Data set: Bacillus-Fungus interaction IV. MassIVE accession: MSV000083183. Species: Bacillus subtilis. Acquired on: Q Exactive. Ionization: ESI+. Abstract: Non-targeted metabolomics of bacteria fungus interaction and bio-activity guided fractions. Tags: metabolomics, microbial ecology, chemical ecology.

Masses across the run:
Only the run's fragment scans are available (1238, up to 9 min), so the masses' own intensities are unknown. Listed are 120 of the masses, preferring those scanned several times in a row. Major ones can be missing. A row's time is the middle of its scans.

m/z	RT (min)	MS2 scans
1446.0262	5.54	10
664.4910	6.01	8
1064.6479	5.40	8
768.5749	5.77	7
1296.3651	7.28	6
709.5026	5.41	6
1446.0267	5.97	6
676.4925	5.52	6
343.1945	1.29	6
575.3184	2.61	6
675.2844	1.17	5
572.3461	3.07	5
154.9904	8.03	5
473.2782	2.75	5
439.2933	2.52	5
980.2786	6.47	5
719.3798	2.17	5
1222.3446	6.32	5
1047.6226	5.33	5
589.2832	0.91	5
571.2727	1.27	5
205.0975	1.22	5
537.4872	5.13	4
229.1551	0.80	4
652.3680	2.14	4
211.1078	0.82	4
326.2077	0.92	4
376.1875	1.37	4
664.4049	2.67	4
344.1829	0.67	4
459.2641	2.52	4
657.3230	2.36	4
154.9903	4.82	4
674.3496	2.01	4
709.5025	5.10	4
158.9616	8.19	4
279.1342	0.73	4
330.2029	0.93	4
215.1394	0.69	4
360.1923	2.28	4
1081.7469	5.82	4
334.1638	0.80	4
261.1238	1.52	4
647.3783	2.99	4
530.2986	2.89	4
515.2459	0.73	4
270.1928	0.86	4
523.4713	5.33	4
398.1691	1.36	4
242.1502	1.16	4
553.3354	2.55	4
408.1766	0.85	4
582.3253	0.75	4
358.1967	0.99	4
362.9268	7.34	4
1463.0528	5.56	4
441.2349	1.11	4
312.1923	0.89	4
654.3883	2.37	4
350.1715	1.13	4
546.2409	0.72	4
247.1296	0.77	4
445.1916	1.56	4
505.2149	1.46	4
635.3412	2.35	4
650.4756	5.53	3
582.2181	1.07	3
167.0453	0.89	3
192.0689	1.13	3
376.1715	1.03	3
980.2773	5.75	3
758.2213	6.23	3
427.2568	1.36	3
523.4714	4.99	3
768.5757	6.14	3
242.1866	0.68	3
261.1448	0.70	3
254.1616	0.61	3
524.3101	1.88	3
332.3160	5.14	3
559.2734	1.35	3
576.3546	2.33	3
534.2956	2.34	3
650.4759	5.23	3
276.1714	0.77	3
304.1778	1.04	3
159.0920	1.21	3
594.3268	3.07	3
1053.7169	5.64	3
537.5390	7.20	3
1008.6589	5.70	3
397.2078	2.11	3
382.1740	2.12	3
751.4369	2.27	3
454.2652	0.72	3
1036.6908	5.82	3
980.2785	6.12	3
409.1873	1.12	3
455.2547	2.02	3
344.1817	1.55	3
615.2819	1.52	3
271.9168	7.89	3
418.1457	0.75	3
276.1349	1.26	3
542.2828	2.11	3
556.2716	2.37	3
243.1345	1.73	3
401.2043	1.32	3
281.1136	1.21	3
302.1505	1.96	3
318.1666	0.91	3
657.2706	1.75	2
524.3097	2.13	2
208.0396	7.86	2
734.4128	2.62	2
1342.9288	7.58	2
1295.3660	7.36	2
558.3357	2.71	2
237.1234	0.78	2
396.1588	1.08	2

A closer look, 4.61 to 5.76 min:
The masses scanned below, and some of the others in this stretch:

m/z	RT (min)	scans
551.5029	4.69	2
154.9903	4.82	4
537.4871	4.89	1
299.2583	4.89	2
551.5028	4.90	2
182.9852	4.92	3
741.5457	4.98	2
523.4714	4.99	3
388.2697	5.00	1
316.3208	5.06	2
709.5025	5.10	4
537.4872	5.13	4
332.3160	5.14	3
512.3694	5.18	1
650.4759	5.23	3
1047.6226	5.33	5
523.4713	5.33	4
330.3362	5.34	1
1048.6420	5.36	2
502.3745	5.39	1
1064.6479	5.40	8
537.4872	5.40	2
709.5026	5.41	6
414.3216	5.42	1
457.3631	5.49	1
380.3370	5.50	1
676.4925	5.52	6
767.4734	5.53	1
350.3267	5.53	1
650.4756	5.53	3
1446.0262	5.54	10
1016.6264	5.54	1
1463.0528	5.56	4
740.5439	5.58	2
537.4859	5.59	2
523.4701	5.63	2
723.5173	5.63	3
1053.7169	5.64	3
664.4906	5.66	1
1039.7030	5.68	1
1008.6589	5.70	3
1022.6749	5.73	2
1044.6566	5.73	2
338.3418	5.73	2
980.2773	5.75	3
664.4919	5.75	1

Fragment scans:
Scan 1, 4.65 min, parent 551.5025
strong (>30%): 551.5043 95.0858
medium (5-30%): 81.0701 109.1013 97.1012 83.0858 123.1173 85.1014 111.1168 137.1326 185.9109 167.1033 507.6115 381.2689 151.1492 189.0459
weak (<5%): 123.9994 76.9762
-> Best ion formula, uncertain: C35H67O4+.
Peak formulas, by exact mass:
- 81.0701 C6H9+
- 83.0858 C6H11+
- 85.1014 C6H13+
- 95.0858 C7H11+
- 97.1012 C7H13+
- 109.1013 C8H13+
- 111.1168 C8H15+
- 123.1173 C9H15+
- 137.1326 C10H17+
- 151.1492 C11H19+
- 551.5043 C35H67O4+ (precursor)

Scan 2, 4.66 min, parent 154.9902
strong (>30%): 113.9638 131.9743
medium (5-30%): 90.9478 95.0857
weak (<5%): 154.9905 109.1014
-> Likely iron adduct ion: FeC4H7N2O+.

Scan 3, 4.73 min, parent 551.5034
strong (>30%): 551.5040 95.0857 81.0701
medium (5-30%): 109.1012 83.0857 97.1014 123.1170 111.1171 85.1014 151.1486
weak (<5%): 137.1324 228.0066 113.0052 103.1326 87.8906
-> Best ion formula, uncertain: C35H67O4+. Class: Glycerolipids.
Peak formulas, by exact mass:
- 81.0701 C6H9+
- 83.0857 C6H11+
- 85.1014 C6H13+
- 95.0857 C7H11+
- 97.1014 C7H13+
- 109.1012 C8H13+
- 111.1171 C8H15+
- 123.1170 C9H15+
- 137.1324 C10H17+
- 151.1486 C11H19+
- 551.5040 C35H67O4+ (precursor)

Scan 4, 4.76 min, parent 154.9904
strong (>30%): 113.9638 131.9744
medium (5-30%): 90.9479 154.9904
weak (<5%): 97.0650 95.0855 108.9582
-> Likely iron adduct ion: FeC4H7N2O+.

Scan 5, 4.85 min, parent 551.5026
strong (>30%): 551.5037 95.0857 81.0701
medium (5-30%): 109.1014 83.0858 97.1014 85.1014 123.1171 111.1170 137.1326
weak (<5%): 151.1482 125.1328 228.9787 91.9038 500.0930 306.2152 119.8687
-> Best ion formula, uncertain: C35H67O4+. Class: Glycerolipids.
Peak formulas, by exact mass:
- 81.0701 C6H9+
- 83.0858 C6H11+
- 85.1014 C6H13+
- 95.0857 C7H11+
- 97.1014 C7H13+
- 109.1014 C8H13+
- 111.1170 C8H15+
- 123.1171 C9H15+
- 125.1328 C9H17+
- 137.1326 C10H17+
- 151.1482 C11H19+
- 551.5037 C35H67O4+ (precursor)

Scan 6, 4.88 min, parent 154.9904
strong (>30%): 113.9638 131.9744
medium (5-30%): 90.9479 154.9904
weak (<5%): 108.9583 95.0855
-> Likely iron adduct ion: FeC4H7N2O+.

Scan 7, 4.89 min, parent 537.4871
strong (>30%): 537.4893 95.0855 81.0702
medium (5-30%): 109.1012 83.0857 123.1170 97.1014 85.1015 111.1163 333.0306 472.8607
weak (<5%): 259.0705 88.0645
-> Candidate ion formulas, none certain: C34H65O4+ 0.74. Under C34H65O4+: assigned product ions: 123.1170 C9H15+, 111.1163 C8H15+, 109.1012 C8H13+, 97.1014 C7H13+, 95.0855 C7H11+, 85.1015 C6H13+, 83.0857 C6H11+, 81.0702 C6H9+.

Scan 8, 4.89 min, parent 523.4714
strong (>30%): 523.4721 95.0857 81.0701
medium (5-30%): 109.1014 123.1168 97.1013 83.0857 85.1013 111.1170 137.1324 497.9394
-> Best ion formula, uncertain: C33H63O4+.
Peak formulas, by exact mass:
- 81.0701 C6H9+
- 83.0857 C6H11+
- 85.1013 C6H13+
- 95.0857 C7H11+
- 97.1013 C7H13+
- 109.1014 C8H13+
- 111.1170 C8H15+
- 123.1168 C9H15+
- 137.1324 C10H17+
- 523.4721 C33H63O4+ (precursor)

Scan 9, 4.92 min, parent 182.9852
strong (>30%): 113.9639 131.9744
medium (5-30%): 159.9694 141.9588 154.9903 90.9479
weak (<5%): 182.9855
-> Likely inorganic or metal-containing ion.

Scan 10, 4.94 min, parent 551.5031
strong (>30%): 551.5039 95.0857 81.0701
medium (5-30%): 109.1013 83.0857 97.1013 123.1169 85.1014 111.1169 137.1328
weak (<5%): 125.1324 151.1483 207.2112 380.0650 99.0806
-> Best ion formula, uncertain: C35H67O4+. Class: Glycerolipids.
Peak formulas, by exact mass:
- 81.0701 C6H9+
- 83.0857 C6H11+
- 85.1014 C6H13+
- 95.0857 C7H11+
- 97.1013 C7H13+
- 109.1013 C8H13+
- 111.1169 C8H15+
- 123.1169 C9H15+
- 125.1324 C9H17+
- 137.1328 C10H17+
- 151.1483 C11H19+
- 207.2112 C15H27+
- 551.5039 C35H67O4+ (precursor)

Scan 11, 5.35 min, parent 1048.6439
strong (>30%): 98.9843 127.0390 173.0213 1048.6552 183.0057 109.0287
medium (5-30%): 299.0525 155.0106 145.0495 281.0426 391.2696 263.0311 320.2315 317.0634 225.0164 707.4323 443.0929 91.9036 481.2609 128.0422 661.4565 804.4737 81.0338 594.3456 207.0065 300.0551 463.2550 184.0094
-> Low-mass fragments fit 127.0390 C6H7O3+, 109.0287 C6H5O2+, 81.0338 C5H5O+.

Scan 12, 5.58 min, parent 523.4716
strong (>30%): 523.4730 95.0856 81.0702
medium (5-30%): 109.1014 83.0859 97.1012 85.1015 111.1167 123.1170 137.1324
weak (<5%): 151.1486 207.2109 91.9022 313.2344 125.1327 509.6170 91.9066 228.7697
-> Best ion formula, uncertain: C33H63O4+.
Peak formulas, by exact mass:
- 81.0702 C6H9+
- 83.0859 C6H11+
- 85.1015 C6H13+
- 95.0856 C7H11+
- 97.1012 C7H13+
- 109.1014 C8H13+
- 111.1167 C8H15+
- 123.1170 C9H15+
- 125.1327 C9H17+
- 137.1324 C10H17+
- 151.1486 C11H19+
- 207.2109 C15H27+
- 523.4730 C33H63O4+ (precursor)

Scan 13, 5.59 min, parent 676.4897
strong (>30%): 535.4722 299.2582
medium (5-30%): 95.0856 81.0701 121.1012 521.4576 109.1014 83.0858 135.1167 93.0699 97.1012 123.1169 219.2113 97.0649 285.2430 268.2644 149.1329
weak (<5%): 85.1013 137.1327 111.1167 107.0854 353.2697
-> phosphatidylethanolamine; PE 31:1; C36H70NO8P; [M+H]+. Only the total of carbons and double bonds is known.
Peak formulas, by exact mass:
- 81.0701 C6H9+
- 83.0858 C6H11+
- 85.1013 C6H13+
- 93.0699 C7H9+
- 95.0856 C7H11+
- 97.0649 C6H9O+
- 97.1012 C7H13+
- 109.1014 C8H13+
- 111.1167 C8H15+
- 121.1012 C9H13+
- 123.1169 C9H15+
- 135.1167 C10H15+
- 137.1327 C10H17+
- 149.1329 C11H17+
- 219.2113 C16H27+
- 268.2644 C17H34NO+
- 285.2430 C17H33O3+
- 299.2582 C18H35O3+
- 521.4576 C33H61O4+
- 535.4722 C34H63O4+

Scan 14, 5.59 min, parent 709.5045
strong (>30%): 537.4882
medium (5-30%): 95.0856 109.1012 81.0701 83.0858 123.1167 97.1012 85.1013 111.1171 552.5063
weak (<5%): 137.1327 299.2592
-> Likely formula C37H73O10P ([M+H]+, ion C37H74O10P+). Class: Glycerophospholipids.
Peak formulas, by exact mass:
- 81.0701 C6H9+
- 83.0858 C6H11+
- 85.1013 C6H13+
- 95.0856 C7H11+
- 97.1012 C7H13+
- 109.1012 C8H13+
- 111.1171 C8H15+
- 123.1167 C9H15+
- 137.1327 C10H17+
- 299.2592 C18H35O3+
- 537.4882 C34H65O4+

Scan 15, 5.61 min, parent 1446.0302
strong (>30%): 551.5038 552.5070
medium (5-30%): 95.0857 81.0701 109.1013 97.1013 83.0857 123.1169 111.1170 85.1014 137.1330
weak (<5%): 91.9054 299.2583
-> Ion formula C76H151O20P2+; adduct and structure open. Another ion of the same compound would help confirm this. Some main peaks are unassigned, so the spectrum may be mixed.

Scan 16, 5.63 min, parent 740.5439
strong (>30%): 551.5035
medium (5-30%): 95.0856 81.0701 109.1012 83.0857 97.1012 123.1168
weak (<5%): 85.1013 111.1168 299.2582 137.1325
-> Level 3: PG 32:0 | C38H75O10P | [M+NH4]+.
Peak formulas, by exact mass:
- 81.0701 C6H9+
- 83.0857 C6H11+
- 85.1013 C6H13+
- 95.0856 C7H11+
- 97.1012 C7H13+
- 109.1012 C8H13+
- 111.1168 C8H15+
- 123.1168 C9H15+
- 299.2582 C18H35O3+
- 551.5035 C35H67O4+

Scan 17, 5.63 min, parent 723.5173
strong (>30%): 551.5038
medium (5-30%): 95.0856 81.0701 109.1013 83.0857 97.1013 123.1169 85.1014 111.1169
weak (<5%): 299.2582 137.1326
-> Likely formula C38H75O10P ([M+H]+, ion C38H76O10P+).
Peak formulas, by exact mass:
- 81.0701 C6H9+
- 83.0857 C6H11+
- 85.1014 C6H13+
- 95.0856 C7H11+
- 97.1013 C7H13+
- 109.1013 C8H13+
- 111.1169 C8H15+
- 123.1169 C9H15+
- 137.1326 C10H17+
- 299.2582 C18H35O3+
- 551.5038 C35H67O4+

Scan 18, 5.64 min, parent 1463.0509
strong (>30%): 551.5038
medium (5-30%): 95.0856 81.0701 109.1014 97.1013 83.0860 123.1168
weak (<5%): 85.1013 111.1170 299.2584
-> Ion formula C76H154NO20P2+; adduct and structure open. Another ion of the same compound would help confirm this. Some main peaks are unassigned, so the spectrum may be mixed.

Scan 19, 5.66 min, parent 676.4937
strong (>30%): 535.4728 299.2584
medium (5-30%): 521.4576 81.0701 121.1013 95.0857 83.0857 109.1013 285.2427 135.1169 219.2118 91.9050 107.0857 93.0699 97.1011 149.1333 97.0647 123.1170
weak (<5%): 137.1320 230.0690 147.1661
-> Level 3: PE 31:1 | C36H70NO8P | [M+H]+. Sum composition; the individual chains are not resolved.
Peak formulas, by exact mass:
- 81.0701 C6H9+
- 83.0857 C6H11+
- 93.0699 C7H9+
- 95.0857 C7H11+
- 97.0647 C6H9O+
- 97.1011 C7H13+
- 107.0857 C8H11+
- 109.1013 C8H13+
- 121.1013 C9H13+
- 123.1170 C9H15+
- 135.1169 C10H15+
- 137.1320 C10H17+
- 149.1333 C11H17+
- 219.2118 C16H27+
- 285.2427 C17H33O3+
- 299.2584 C18H35O3+
- 521.4576 C33H61O4+
- 535.4728 C34H63O4+

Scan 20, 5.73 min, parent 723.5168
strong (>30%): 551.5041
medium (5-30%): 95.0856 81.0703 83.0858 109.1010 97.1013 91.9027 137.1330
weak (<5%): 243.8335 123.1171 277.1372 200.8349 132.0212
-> Likely formula C38H75O10P ([M+H]+, ion C38H76O10P+). Class: Glycerophospholipids.
Peak formulas, by exact mass:
- 81.0703 C6H9+
- 83.0858 C6H11+
- 95.0856 C7H11+
- 97.1013 C7H13+
- 109.1010 C8H13+
- 123.1171 C9H15+
- 137.1330 C10H17+
- 551.5041 C35H67O4+

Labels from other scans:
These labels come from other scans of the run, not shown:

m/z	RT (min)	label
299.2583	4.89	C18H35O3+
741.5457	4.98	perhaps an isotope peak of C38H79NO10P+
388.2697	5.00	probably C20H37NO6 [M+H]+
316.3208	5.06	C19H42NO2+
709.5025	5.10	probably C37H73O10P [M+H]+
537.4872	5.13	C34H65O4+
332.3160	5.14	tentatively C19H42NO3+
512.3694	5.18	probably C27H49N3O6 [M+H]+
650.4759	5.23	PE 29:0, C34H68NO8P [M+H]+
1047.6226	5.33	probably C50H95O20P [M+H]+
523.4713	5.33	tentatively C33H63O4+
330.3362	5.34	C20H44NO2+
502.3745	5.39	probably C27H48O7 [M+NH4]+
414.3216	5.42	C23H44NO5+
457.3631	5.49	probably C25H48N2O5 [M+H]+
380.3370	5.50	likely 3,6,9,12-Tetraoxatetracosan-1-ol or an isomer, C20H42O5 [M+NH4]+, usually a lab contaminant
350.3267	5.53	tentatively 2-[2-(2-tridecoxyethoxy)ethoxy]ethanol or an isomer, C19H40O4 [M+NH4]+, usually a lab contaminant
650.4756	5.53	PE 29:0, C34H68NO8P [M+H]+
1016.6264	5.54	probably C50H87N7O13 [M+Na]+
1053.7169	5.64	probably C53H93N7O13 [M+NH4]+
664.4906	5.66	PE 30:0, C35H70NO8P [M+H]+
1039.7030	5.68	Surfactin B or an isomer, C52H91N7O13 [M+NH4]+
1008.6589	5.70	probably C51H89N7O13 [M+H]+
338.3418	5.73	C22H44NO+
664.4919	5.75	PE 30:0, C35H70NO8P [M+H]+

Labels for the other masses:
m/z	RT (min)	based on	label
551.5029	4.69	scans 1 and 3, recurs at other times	tentatively C35H67O4+ (perhaps background, or a peak's tail)
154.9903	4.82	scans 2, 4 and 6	probably an iron adduct ion
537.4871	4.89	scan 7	unassigned
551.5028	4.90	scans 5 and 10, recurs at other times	tentatively C35H67O4+ (perhaps background, or a peak's tail)
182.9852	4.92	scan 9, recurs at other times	probably an inorganic or metal-containing ion (perhaps background, or a peak's tail)
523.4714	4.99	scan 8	tentatively C33H63O4+
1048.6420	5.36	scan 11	unassigned
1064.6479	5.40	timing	probably [M+NH4]+ of the molecule that gives 1047.6226 (C50H95O20P)
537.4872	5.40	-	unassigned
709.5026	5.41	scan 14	probably C37H73O10P [M+H]+
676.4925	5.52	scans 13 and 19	PE 31:1, C36H70NO8P [M+H]+
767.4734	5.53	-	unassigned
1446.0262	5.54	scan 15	probably C76H151O20P2+ (the spectrum may be mixed)
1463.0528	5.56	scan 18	probably C76H154NO20P2+ (the spectrum may be mixed)
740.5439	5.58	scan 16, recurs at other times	PG 32:0 or its isomer BMP, C38H75O10P [M+NH4]+ (perhaps background, or a peak's tail)
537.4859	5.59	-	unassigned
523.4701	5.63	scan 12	tentatively C33H63O4+
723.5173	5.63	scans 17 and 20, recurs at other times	probably C38H75O10P [M+H]+ (perhaps background, or a peak's tail)
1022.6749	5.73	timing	probably [M+H]+ of the molecule that gives 1039.7030 (Surfactin B or an isomer)
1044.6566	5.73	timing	probably [M+Na]+ of the molecule that gives 1039.7030 (Surfactin B or an isomer)
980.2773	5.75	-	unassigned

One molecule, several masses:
- At 5.33 min, 2 masses probably come from one molecule, C50H95O20P: 1047.6226 [M+H]+ and 1064.6479 [M+NH4]+.
- At 5.68 min, 3 masses probably come from one molecule, Surfactin B or an isomer (C52H91N7O13): 1039.7030 [M+NH4]+, 1022.6749 [M+H]+ and 1044.6566 [M+Na]+.